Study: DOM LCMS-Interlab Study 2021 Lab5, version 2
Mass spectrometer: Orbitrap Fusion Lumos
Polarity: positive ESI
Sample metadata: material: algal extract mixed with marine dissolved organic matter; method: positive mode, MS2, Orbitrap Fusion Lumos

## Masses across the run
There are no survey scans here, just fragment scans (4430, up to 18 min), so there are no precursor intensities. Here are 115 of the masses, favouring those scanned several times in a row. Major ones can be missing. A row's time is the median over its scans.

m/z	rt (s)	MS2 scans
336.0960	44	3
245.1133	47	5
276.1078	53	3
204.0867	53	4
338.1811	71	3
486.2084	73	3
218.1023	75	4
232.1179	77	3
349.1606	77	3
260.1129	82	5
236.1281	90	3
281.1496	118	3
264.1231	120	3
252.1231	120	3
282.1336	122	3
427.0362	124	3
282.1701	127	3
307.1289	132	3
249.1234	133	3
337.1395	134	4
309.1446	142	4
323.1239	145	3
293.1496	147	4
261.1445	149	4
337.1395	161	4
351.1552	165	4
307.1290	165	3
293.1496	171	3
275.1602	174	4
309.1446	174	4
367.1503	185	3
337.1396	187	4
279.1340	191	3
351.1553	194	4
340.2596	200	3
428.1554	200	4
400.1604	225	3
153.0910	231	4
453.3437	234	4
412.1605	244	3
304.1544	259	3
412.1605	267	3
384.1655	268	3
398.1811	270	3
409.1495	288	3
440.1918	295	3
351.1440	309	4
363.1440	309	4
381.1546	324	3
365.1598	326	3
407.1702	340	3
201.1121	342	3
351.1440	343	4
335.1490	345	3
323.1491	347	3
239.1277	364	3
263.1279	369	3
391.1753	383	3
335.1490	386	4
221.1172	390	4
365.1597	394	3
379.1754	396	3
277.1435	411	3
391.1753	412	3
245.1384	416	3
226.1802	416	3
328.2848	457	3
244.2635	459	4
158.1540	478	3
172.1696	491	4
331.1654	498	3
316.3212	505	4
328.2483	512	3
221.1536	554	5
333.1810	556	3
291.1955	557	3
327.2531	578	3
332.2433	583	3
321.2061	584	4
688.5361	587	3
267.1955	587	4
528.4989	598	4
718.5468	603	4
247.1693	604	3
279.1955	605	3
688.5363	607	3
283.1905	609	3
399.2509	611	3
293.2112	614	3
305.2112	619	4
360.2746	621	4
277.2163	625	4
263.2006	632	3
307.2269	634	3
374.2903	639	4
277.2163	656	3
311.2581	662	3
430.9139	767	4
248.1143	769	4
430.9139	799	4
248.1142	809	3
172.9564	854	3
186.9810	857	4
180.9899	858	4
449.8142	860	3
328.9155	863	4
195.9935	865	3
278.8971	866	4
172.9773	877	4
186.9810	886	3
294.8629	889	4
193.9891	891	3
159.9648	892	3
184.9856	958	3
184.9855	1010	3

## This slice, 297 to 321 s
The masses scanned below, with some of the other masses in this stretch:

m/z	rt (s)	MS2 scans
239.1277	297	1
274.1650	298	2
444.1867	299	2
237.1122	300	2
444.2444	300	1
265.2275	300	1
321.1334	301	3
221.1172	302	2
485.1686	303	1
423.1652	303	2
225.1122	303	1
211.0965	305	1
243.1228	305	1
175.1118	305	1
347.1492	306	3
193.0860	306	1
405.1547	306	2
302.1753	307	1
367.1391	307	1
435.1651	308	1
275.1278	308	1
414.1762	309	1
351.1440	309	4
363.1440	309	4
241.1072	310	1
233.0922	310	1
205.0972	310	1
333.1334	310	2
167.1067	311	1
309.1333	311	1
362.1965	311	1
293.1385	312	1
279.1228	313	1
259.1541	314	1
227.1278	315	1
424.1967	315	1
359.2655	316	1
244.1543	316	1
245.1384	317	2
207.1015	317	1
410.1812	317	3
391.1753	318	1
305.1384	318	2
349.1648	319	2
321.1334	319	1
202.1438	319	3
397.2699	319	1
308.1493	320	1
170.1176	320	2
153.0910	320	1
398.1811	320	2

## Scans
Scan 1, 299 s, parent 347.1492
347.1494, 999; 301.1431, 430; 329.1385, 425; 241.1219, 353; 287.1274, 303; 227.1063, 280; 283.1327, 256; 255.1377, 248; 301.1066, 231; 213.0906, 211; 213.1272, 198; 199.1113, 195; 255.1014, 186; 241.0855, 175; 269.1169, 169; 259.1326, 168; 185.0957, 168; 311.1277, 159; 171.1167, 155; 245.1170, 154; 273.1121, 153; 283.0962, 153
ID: Fragments: 329.1385 C19H21O5+, 301.1431 C18H21O4+, 287.1274 C17H19O4+, 283.1327 C18H19O3+, 241.1219 C16H17O2+, 227.1063 C15H15O2+. Ion formula C19H23O6+; adduct and structure open. Confidence 1.00.

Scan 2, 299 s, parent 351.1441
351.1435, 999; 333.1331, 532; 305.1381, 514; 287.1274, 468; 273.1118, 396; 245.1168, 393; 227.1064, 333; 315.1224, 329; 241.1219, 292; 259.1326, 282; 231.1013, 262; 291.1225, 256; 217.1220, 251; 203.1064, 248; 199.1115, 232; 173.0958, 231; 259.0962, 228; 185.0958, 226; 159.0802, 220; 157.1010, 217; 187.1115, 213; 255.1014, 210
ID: Peaks explained: 333.1331 C18H21O6+, 305.1381 C17H21O5+. Ion formula C18H23O7+; adduct and structure open. Confidence 1.00.

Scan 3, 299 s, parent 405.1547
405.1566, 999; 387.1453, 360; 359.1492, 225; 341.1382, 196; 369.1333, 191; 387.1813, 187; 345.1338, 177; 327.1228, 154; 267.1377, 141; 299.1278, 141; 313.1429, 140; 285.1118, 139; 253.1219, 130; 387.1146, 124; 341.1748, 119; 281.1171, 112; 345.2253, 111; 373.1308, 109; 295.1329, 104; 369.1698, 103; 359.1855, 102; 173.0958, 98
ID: Neutral losses: 2 H2O to 369.1333, CH2O2 to 359.1492, C2H4O2 to 345.1338, CH2O2 + H2O to 341.1382.

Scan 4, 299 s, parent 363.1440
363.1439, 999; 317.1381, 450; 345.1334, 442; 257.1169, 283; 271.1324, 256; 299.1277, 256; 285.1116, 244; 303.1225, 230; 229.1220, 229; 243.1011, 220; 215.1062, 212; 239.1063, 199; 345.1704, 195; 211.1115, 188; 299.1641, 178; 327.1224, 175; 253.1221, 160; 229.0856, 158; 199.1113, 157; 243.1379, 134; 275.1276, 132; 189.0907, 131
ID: Assigned product ions: 345.1334 C19H21O6+, 317.1381 C18H21O5+, 271.1324 C17H19O3+, 257.1169 C16H17O3+. Ion formula C19H23O7+; adduct and structure open. Confidence 1.00.

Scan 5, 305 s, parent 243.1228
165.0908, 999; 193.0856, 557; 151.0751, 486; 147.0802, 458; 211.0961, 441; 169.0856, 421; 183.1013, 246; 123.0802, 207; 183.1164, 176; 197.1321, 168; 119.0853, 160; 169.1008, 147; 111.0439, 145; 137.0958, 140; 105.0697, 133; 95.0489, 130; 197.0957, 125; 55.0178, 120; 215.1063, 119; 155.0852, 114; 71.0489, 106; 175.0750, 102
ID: Likely formula C12H18O5 ([M+H]+, ion C12H19O5+). Confidence 0.94.

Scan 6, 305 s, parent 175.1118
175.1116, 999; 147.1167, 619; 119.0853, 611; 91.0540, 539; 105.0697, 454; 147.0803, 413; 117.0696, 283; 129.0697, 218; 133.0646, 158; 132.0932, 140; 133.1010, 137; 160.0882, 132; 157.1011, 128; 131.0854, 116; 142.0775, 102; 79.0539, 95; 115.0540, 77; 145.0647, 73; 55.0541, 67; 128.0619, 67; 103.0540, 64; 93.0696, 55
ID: Fragments: 147.1167 C11H15+, 119.0853 C9H11+, 105.0697 C8H9+, 91.0540 C7H7+. Ion formula C12H15O+; adduct and structure open. Confidence 1.00.

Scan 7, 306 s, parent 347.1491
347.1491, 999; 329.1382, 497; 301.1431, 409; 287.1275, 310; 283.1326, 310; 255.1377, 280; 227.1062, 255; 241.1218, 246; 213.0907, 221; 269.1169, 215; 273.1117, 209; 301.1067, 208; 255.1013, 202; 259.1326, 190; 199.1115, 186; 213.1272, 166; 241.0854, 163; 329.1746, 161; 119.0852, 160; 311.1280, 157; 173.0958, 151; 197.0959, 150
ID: Assigned product ions: 329.1382 C19H21O5+, 301.1431 C18H21O4+, 287.1275 C17H19O4+. Ion formula C19H23O6+; adduct and structure open. Confidence 1.00.

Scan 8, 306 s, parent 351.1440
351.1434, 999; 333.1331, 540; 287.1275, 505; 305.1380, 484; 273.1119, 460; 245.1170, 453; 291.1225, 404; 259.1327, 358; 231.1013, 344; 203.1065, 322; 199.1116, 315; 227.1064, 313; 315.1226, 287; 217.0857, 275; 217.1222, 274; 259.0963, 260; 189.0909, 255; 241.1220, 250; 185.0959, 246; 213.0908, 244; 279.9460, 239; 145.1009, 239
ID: Peaks explained: 333.1331 C18H21O6+, 305.1380 C17H21O5+, 287.1275 C17H19O4+, 273.1119 C16H17O4+. Ion formula C18H23O7+; adduct and structure open. Confidence 1.00.

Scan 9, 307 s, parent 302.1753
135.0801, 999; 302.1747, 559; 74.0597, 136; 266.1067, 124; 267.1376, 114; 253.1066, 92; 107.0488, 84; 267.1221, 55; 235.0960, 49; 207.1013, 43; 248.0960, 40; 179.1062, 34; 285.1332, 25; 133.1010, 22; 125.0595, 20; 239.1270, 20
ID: Neutral losses: H2O + NH3 to 267.1376. Tentatively 4-[2-[4-(3-amino-2-hydroxypropoxy)phenyl]propan-2-yl]phenol, CC(C)(c1ccc(O)cc1)c1ccc(OCC(O)CN)cc1 or a related isomer (C18H23NO3, [M+H]+). Confidence 0.52.
Candidates for C18H23NO3 [M+H]+, with the chance of each: 4-[2-[4-(3-amino-2-hydroxypropoxy)phenyl]propan-2-yl]phenol, CC(C)(c1ccc(O)cc1)c1ccc(OCC(O)CN)cc1 (37%); none of these (63%)

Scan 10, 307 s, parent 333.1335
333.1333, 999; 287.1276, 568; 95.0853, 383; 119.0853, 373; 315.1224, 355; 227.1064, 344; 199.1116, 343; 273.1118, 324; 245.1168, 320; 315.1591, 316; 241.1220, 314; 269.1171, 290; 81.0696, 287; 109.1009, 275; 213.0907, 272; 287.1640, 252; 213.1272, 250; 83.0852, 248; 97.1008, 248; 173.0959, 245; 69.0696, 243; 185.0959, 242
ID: Peaks explained: 315.1224 C18H19O5+, 287.1276 C17H19O4+, 119.0853 C9H11+, 95.0853 C7H11+. Ion formula C18H21O6+; adduct and structure open. Confidence 0.98.

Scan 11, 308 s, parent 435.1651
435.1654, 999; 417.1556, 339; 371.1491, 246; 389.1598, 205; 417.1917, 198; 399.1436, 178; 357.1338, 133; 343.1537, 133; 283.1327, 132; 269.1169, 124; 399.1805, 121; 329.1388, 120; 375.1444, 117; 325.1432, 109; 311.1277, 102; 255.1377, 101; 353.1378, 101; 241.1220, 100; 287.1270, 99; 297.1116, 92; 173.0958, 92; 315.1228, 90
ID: Neutral losses: 2 H2O to 399.1436, CH2O2 to 389.1598, CH2O2 + H2O to 371.1491. Fragment formulas: 399.1436 C22H23O7+, 389.1598 C21H25O7+, 371.1491 C21H23O6+, 343.1537 C20H23O5+. Likely formula C22H26O9 ([M+H]+, ion C22H27O9+). Confidence 0.88.

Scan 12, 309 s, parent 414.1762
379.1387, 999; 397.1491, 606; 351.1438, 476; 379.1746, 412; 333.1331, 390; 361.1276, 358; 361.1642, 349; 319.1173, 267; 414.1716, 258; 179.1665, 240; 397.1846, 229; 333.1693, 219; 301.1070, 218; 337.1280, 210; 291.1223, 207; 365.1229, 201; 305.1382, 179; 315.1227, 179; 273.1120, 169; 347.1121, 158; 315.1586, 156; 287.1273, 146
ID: Assigned product ions: 397.1491 C19H25O9+, 379.1387 C19H23O8+, 351.1438 C18H23O7+, 333.1331 C18H21O6+. Ion formula C19H28NO9+; adduct and structure open. Confidence 1.00.

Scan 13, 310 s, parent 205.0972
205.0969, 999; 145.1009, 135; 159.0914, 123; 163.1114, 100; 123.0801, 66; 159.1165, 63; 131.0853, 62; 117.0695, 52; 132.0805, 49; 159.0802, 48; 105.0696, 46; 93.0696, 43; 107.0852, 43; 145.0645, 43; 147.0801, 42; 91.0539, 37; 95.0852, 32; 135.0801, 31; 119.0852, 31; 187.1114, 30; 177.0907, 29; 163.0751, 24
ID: Neutral losses: CH2O2 to 159.0914. Assigned ions: 159.0914 C10H11N2+, 131.0853 C10H11+, 123.0801 C8H11O+, 117.0695 C9H9+. Likely formula C11H12N2O2 ([M+H]+, ion C11H13N2O2+). Confidence 0.82.

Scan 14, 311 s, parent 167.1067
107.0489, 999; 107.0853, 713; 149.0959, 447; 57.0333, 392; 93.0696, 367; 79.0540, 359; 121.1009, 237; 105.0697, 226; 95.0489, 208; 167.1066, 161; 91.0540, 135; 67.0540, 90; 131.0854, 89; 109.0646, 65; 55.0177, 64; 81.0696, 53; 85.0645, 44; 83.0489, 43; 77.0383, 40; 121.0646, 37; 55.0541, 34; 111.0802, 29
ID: Peaks explained: 107.0853 C8H11+, 107.0489 C7H7O+. Ion formula C10H15O2+; adduct and structure open. May be an in-source fragment. Confidence 1.00.

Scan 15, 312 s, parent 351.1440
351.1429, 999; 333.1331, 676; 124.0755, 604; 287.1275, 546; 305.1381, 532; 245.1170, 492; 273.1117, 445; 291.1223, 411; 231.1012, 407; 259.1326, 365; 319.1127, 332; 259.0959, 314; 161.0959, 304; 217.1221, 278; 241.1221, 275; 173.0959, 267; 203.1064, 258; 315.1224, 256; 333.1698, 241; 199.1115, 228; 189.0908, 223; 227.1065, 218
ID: Neutral losses: H2O to 333.1331, CH2O2 to 305.1381, C2H4O2 to 291.1223, CH2O2 + H2O to 287.1275. Assigned ions: 333.1331 C18H21O6+, 305.1381 C17H21O5+, 291.1223 C16H19O5+, 287.1275 C17H19O4+, 273.1117 C16H17O4+, 245.1170 C15H17O3+. Likely formula C18H22O7 ([M+H]+, ion C18H23O7+). Confidence 0.85.

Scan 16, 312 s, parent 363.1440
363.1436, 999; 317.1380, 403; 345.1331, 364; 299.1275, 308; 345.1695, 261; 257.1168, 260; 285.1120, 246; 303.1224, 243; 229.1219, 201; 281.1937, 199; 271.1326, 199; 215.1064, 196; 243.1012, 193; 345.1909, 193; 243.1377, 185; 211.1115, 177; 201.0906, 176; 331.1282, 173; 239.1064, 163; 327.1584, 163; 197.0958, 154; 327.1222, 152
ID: Fragment formulas: 345.1331 C19H21O6+, 317.1380 C18H21O5+. Ion formula C19H23O7+; adduct and structure open. Confidence 1.00.

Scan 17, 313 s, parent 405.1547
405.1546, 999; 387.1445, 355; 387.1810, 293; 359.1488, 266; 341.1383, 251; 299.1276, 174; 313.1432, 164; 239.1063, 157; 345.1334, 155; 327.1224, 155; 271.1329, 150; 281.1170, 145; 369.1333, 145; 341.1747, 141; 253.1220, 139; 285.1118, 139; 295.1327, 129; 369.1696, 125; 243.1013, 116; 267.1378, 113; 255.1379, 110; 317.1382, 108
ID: Reads as calcium adduct ion (CaC15H29N2O8+). Confidence 0.69.

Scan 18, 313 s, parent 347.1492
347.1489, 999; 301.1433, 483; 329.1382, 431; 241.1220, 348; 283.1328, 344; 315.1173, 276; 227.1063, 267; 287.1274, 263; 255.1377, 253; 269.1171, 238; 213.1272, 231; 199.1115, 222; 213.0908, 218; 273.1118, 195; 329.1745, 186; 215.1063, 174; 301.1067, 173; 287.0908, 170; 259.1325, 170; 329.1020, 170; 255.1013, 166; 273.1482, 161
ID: Assigned ions: 329.1382 C19H21O5+, 301.1433 C18H21O4+, 283.1328 C18H19O3+, 241.1220 C16H17O2+. Ion formula C19H23O6+; adduct and structure open. Confidence 1.00.

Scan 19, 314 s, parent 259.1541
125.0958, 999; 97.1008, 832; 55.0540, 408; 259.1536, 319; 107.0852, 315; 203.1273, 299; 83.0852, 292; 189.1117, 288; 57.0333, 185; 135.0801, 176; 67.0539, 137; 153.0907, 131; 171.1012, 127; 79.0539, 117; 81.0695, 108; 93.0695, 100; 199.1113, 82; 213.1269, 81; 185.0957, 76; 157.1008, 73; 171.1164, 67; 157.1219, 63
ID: Neutral losses: C6H10O5 to 97.1008. Assigned product ions: 203.1273 C10H19O4+, 125.0958 C8H13O+, 107.0852 C8H11+, 97.1008 C7H13+, 83.0852 C6H11+, 55.0540 C4H7+. Likely formula C13H22O5 ([M+H]+, ion C13H23O5+). Confidence 0.86.
Candidates for C13H22O5 [M+H]+, with the chance of each: COC(=O)CCCCCCCC(=O)OCC1CO1 (in silico) (5%); 9-[(3-methyloxiran-2-yl)methoxy]-9-oxononanoic acid, CC1OC1COC(=O)CCCCCCCC(=O)O (4%); 10-(oxiran-2-ylmethoxy)-10-oxodecanoic acid, O=C(O)CCCCCCCCC(=O)OCC1CO1 (3%); none of these (88%)

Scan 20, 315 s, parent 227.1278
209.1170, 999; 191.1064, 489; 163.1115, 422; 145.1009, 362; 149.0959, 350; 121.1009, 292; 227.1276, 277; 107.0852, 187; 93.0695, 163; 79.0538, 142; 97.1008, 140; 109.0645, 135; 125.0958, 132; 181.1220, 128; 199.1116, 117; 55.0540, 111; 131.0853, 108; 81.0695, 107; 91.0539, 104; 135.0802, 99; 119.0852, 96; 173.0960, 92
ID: Peaks explained: 209.1170 C12H17O3+, 191.1064 C12H15O2+, 163.1115 C11H15O+, 145.1009 C11H13+. Ion formula C12H19O4+; adduct and structure open. Confidence 1.00.

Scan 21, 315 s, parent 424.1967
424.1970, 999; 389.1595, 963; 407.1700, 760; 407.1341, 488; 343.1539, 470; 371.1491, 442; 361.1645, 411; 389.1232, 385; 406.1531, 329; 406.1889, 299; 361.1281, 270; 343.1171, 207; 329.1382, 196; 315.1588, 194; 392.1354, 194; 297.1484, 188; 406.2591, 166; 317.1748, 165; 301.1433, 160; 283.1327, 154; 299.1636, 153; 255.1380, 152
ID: Neutral losses: NH3 to 407.1700, H2O + NH3 to 389.1595. Fragment formulas: 407.1700 C21H27O8+, 389.1595 C21H25O7+, 371.1491 C21H23O6+, 361.1645 C20H25O6+, 361.1281 C19H21O7+, 343.1539 C20H23O5+. Likely formula C21H26O8 ([M+NH4]+, ion C21H30NO8+). Confidence 0.87.

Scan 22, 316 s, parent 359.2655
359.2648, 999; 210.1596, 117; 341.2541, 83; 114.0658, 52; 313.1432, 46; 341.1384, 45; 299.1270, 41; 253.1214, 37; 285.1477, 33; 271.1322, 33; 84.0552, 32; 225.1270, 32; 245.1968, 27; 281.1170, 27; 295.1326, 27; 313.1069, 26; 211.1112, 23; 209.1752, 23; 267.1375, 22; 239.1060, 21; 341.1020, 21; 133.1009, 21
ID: Neutral losses: H2O to 341.2541. Candidate ion formulas, none certain: C17H35N4O4+, score 0.54. If right, neutral C17H34N4O4, [M+H]+. Assuming C17H35N4O4+: assigned product ions: 341.2541 C17H33N4O3+, 210.1596 C11H20N3O+.

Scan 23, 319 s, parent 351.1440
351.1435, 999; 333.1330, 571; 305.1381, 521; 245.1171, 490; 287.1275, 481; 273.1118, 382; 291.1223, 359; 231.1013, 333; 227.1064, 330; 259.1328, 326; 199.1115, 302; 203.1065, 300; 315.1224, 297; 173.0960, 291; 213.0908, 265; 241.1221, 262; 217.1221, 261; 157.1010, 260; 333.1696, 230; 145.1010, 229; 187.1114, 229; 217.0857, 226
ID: Fragment formulas: 333.1330 C18H21O6+, 305.1381 C17H21O5+, 287.1275 C17H19O4+, 245.1171 C15H17O3+. Likely formula C18H22O7 ([M+H]+, ion C18H23O7+). Confidence 0.86.

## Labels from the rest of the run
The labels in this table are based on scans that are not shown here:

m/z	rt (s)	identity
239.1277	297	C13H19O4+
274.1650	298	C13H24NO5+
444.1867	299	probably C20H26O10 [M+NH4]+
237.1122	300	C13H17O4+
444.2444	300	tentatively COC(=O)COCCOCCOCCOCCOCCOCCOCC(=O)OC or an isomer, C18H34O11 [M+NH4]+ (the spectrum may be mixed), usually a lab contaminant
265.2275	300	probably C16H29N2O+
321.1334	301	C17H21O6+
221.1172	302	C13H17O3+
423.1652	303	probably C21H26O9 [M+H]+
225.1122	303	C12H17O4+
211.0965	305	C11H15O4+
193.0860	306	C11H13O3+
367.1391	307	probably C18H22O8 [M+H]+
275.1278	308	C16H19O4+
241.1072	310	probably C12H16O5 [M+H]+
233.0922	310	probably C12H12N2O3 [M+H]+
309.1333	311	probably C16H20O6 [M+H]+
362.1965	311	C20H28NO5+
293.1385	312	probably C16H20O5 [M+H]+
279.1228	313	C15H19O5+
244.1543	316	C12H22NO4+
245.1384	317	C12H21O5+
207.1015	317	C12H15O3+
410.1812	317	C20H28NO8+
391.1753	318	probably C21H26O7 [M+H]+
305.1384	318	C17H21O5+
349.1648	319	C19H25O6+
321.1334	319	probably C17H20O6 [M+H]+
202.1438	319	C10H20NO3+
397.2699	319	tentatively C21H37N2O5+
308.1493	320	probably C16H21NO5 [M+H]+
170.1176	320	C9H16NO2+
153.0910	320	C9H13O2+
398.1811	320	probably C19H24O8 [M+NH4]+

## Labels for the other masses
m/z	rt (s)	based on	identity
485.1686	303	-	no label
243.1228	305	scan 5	probably C12H18O5 [M+H]+
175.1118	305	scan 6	C12H15O+
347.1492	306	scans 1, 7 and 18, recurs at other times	C19H23O6+ (perhaps background, or a peak's tail)
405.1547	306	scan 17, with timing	probably [M+H-H2O]+ of the molecule that gives 423.1652 (C21H26O9)
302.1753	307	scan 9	tentatively 4-[2-[4-(3-amino-2-hydroxypropoxy)phenyl]propan-2-yl]phenol or an isomer, C18H23NO3 [M+H]+, usually a lab contaminant
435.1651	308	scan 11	probably C22H26O9 [M+H]+
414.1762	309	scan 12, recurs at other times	C19H28NO9+ (perhaps background, or a peak's tail)
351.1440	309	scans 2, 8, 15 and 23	probably C18H22O7 [M+H]+
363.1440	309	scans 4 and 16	C19H23O7+
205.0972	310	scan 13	probably C11H12N2O2 [M+H]+
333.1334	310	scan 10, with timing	probably [M+H-H2O]+ of the molecule that gives 351.1440 (C18H22O7)
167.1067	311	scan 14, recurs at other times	C10H15O2+ (perhaps background, or a peak's tail)
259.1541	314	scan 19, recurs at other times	probably C13H22O5 [M+H]+ (perhaps background, or a peak's tail)
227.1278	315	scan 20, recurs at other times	C12H19O4+ (perhaps background, or a peak's tail)
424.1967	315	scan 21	probably C21H26O8 [M+NH4]+
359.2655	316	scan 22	no label

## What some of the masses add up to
- At 303 s, 2 masses probably come from one molecule, C21H26O9: 423.1652 [M+H]+ and 405.1547 [M+H-H2O]+.
- At 309 s, 2 masses probably come from one molecule, C18H22O7: 351.1440 [M+H]+ and 333.1334 [M+H-H2O]+.